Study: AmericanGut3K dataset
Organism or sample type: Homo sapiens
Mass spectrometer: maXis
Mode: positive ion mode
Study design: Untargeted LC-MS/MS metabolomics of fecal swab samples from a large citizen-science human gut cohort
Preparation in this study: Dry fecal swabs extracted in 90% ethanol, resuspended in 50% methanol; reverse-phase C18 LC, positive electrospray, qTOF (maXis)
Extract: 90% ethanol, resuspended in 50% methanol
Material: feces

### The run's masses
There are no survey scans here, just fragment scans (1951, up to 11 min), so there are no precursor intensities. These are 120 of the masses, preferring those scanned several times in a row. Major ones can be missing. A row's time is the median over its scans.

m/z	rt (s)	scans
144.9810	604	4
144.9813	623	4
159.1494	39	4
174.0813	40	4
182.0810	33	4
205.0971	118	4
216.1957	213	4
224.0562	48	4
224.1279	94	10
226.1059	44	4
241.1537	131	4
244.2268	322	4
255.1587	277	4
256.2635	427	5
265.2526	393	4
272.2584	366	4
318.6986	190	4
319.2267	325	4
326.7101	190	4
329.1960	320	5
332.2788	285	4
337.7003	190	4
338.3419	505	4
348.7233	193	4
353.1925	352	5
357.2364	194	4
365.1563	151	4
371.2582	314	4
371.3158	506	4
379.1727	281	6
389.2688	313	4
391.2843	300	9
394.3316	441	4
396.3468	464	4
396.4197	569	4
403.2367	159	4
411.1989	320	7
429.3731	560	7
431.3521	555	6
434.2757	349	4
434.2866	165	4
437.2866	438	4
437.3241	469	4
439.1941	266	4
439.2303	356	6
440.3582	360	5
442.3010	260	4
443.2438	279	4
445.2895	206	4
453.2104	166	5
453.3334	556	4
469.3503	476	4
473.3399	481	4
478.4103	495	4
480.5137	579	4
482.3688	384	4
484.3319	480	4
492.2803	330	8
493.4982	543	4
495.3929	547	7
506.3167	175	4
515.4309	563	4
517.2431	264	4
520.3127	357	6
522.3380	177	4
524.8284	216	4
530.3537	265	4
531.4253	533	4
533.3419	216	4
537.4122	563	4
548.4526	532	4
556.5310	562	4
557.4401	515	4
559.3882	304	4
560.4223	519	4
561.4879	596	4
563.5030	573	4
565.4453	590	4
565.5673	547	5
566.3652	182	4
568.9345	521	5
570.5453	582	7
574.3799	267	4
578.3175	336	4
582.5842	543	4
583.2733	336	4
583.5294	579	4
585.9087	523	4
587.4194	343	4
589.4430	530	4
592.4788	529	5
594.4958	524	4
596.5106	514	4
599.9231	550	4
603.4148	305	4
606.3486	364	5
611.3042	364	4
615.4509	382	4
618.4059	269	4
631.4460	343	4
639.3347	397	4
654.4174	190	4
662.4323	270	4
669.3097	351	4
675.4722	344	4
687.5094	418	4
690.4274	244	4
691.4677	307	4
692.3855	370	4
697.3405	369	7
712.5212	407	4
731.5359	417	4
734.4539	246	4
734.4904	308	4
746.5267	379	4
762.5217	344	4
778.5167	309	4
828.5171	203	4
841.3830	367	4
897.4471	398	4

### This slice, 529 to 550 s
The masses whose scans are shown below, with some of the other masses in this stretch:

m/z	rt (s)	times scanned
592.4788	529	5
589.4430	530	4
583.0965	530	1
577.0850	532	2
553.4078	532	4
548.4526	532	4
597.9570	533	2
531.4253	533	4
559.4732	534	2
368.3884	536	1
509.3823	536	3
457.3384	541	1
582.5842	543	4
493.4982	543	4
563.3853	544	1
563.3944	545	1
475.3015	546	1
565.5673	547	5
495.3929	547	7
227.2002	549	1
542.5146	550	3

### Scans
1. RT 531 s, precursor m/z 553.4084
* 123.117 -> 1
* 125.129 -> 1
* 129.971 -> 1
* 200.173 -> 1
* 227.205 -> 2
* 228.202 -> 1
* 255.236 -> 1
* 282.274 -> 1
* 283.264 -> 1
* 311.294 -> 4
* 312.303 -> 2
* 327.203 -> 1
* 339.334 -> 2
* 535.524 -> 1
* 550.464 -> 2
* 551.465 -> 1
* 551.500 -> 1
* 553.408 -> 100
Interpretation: Tentative composition C30H58NaO7+. Another ion of the same compound would help confirm this.

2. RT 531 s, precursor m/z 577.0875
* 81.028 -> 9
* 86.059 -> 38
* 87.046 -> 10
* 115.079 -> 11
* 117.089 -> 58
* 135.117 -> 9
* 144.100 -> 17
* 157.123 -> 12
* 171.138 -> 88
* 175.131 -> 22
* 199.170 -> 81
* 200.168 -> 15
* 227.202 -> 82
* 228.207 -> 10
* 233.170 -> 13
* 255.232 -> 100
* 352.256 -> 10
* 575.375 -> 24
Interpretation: By mass alone: 157.123 C9H17O2+, 135.117 C10H15+, 86.059 C4H8NO+.

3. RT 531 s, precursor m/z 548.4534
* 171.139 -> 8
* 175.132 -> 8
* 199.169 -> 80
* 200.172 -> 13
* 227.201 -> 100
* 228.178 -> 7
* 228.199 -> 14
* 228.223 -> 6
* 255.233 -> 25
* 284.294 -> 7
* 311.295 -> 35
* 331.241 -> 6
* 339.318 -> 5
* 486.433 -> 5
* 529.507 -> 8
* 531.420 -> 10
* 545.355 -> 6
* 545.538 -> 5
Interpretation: Tentative composition C30H62NO7+. A better scan would help confirm this. (p = 0.80)

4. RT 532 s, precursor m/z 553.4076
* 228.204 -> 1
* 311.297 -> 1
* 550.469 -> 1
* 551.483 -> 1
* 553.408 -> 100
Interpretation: Tentative composition C30H58NaO7+. Another ion of the same compound would help confirm this.

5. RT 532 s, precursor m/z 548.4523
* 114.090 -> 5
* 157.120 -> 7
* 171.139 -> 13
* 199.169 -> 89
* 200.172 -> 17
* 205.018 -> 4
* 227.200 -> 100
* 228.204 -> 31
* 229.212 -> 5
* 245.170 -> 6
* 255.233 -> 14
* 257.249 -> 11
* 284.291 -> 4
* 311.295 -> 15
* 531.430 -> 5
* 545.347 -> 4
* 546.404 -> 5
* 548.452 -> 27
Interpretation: Tentative composition C30H62NO7+. A better scan would help confirm this. (p = 0.78)

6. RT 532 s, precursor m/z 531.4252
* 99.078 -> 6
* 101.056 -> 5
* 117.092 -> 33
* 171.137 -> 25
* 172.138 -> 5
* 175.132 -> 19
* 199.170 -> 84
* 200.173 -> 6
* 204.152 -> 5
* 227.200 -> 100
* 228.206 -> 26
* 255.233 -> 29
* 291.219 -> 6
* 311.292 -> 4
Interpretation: The ion is C30H59O7+. A better scan would help confirm this. (p = 0.92)

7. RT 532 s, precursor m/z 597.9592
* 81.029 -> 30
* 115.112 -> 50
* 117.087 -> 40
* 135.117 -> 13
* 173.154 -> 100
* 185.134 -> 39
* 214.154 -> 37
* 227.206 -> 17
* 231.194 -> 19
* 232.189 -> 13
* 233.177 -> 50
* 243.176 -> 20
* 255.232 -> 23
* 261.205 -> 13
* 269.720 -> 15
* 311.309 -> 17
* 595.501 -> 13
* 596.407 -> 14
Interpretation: By mass alone: 173.154 C10H21O2+, 135.117 C10H15+, 115.112 C7H15O+.

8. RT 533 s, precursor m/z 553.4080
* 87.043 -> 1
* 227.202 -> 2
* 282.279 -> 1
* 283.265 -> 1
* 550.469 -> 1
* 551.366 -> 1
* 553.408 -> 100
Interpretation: Tentative composition C30H58NaO7+. Another ion of the same compound would help confirm this.

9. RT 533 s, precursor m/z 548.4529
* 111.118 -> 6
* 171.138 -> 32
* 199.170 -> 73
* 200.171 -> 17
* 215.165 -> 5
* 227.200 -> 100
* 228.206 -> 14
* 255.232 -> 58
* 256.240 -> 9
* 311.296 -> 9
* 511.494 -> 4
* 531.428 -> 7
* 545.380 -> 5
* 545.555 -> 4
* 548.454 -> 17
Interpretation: Tentatively CCCCCCCCCCCC(=O)OCCOCCOCCOCCOC(=O)CCCCCCCCC or a related isomer (C30H58O7, [M+NH4]+). (p = 0.53)

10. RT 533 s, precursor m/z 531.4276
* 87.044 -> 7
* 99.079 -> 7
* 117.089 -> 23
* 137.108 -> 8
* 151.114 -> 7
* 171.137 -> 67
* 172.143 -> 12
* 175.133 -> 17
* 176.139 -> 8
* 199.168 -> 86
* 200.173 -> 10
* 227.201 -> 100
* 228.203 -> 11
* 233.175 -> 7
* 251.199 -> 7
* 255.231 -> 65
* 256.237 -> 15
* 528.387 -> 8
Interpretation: Appears at about the same time as scan 9, and together they fit one molecule, C30H58O7, as [M+NH4]+ there and [M+H]+ here. That would make the ion C30H59O7+.
Structure candidates for C30H58O7 [M+H]+, most likely first:
CCCCCCCCCCCC(=O)OCCOCCOCCOCCOC(=O)CCCCCCCCC, p=0.48
none of these, p=0.52

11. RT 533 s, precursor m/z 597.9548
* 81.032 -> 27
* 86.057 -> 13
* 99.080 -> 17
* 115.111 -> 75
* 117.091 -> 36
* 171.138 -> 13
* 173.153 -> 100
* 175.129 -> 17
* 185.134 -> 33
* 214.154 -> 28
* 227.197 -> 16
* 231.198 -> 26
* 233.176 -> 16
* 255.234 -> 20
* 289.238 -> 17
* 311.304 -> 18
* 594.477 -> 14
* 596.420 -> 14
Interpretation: By mass alone: 171.138 C10H19O2+, 117.091 C6H13O2+.

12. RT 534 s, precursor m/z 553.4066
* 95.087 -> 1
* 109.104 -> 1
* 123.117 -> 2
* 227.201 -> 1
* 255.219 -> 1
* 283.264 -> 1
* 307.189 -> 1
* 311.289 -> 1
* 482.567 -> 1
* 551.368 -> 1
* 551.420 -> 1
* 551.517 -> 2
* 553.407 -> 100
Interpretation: Comes out with scan 9, and together they fit one molecule, C30H58O7, as [M+NH4]+ there and [M+Na]+ here. So this ion is probably C30H58NaO7+.

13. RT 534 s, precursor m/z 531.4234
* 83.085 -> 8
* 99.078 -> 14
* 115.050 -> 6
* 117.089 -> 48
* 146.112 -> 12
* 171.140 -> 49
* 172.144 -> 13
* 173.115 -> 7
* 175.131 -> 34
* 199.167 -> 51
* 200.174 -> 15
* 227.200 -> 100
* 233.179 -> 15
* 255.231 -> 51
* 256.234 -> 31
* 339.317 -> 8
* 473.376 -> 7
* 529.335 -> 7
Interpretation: Comes out with scan 9, and the two masses fit one molecule, C30H58O7, as [M+NH4]+ there and [M+H]+ here. So this ion is probably C30H59O7+.

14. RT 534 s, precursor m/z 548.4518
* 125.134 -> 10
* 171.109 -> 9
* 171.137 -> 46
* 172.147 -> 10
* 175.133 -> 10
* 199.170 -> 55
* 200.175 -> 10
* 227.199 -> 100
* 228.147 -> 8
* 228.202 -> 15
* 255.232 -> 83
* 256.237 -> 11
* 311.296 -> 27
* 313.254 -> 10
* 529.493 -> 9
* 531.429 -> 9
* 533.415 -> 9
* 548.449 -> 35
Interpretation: Tentative composition C30H62NO7+. A better scan would help confirm this. (p = 0.78)

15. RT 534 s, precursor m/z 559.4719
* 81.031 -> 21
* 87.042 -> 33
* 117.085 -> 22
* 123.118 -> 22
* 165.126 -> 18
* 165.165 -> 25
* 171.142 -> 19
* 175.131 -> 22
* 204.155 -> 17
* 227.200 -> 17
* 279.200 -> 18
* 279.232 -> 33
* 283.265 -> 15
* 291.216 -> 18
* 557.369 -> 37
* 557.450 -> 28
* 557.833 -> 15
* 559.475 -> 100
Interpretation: Tentative composition C36H63O4+. A better scan would help confirm this.

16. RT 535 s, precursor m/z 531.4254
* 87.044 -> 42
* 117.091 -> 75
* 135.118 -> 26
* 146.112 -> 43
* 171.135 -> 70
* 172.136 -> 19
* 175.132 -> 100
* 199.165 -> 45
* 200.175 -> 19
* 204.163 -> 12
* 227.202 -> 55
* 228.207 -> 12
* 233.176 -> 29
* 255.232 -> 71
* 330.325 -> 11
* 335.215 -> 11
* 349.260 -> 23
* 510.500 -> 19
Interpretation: Appears at about the same time as scan 9, and together they fit one molecule, C30H58O7, as [M+NH4]+ there and [M+H]+ here. So this ion is probably C30H59O7+.

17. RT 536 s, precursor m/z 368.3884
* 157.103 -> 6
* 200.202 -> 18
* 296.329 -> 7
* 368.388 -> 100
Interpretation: Tentative composition C24H50NO+. A better scan would help confirm this.

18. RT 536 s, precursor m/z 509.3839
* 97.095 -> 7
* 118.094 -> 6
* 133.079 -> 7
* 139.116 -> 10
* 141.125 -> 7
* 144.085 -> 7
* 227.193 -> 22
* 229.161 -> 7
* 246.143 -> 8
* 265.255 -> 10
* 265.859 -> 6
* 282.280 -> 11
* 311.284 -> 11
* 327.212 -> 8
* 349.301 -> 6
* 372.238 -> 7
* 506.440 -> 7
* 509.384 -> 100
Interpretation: Tentative composition C30H53O6+. A better scan would help confirm this.

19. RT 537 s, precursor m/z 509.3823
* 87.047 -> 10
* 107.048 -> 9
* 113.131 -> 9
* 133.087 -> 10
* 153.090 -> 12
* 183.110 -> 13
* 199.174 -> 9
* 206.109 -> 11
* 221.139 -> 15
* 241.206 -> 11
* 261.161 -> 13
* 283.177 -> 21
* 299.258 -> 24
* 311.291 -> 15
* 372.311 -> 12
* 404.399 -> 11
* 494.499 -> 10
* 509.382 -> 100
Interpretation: Tentative composition C30H53O6+.

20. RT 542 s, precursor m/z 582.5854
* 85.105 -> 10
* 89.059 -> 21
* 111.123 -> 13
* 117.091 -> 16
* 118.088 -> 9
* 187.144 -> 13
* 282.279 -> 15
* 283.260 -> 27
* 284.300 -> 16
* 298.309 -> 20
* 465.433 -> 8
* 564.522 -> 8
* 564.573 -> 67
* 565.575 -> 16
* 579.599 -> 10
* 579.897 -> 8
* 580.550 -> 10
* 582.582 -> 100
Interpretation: Neutral losses: H2O to 564.573. The ion is C37H76NO3+. A better scan would help confirm this.

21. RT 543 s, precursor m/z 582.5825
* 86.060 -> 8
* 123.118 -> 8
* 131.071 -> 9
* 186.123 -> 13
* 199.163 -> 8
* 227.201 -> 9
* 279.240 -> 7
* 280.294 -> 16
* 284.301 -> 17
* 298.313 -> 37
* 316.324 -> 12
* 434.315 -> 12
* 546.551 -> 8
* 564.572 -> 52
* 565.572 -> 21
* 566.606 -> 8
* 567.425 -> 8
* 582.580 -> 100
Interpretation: Neutral losses: H2O to 564.572. Likely the lipid Cer 37:0;O2 (C37H75NO3, [M+H]+).

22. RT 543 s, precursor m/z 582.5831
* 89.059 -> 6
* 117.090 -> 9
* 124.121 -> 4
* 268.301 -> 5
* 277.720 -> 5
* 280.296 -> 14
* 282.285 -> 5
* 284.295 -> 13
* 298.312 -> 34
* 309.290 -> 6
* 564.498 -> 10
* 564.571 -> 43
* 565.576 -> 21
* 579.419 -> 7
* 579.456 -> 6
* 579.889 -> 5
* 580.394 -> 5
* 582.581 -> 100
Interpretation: Neutral losses: H2O to 564.571. C37H76NO3+; most likely C37H75NO3 as [M+H]+. No structure assigned.

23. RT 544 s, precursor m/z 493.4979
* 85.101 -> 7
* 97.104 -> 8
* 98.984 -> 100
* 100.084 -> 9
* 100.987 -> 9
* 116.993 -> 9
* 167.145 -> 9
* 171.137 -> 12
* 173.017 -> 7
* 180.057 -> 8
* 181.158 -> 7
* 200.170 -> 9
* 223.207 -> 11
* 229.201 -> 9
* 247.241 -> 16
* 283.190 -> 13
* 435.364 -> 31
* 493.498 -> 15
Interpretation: By mass alone: 85.101 C6H13+.

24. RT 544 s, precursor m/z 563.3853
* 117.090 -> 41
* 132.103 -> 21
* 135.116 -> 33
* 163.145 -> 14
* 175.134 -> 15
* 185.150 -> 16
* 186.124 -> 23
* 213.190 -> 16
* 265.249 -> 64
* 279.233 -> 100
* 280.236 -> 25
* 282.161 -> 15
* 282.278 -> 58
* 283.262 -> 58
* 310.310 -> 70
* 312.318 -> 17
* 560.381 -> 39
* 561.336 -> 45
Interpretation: By mass alone: 135.116 C10H15+, 132.103 C6H14NO2+.

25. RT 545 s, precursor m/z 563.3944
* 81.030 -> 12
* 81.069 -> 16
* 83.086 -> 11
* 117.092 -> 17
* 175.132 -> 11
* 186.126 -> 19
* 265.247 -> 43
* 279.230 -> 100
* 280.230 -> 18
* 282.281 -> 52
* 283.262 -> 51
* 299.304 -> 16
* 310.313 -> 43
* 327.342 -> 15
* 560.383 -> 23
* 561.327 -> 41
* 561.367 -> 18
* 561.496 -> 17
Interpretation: Tentative composition C33H55O7+. Some main peaks are unassigned, so the spectrum may be mixed.

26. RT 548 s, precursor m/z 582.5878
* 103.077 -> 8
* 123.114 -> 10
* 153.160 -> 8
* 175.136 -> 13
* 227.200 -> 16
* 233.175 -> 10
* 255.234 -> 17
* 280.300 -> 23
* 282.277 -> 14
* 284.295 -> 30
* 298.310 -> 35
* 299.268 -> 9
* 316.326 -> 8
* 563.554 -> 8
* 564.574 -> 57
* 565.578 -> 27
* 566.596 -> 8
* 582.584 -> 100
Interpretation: Neutral losses: H2O to 564.574.

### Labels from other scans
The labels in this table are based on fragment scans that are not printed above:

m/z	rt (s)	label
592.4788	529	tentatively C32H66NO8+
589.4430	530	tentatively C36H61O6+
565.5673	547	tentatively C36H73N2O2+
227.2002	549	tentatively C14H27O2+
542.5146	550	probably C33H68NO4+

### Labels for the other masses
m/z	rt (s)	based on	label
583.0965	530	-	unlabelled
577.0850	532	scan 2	unlabelled
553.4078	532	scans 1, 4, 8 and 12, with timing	probably [M+Na]+ of the molecule that gives 548.4526 (tentatively CCCCCCCCCCCC(=O)OCCOCCOCCOCCOC(=O)CCCCCCCCC or an isomer), usually a lab contaminant
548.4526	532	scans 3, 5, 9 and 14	tentatively CCCCCCCCCCCC(=O)OCCOCCOCCOCCOC(=O)CCCCCCCCC or an isomer, C30H58O7 [M+NH4]+, usually a lab contaminant
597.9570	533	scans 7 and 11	unlabelled
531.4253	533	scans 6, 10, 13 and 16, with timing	probably [M+H]+ of the molecule that gives 548.4526 (tentatively CCCCCCCCCCCC(=O)OCCOCCOCCOCCOC(=O)CCCCCCCCC or an isomer), usually a lab contaminant
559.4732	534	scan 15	tentatively C36H63O4+
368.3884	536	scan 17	tentatively C24H50NO+
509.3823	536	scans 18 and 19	tentatively C30H53O6+
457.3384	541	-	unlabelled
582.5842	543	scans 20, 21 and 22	likely Cer 37:0;O2, C37H75NO3 [M+H]+
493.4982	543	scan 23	unlabelled
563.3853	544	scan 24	unlabelled
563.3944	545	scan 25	tentatively C33H55O7+ (the spectrum may be mixed)
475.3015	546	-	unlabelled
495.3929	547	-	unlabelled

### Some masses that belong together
- At 532 s, 3 masses probably come from one molecule, tentatively CCCCCCCCCCCC(=O)OCCOCCOCCOCCOC(=O)CCCCCCCCC or an isomer (C30H58O7), usually a lab contaminant: 548.4526 [M+NH4]+, 531.4253 [M+H]+ and 553.4078 [M+Na]+.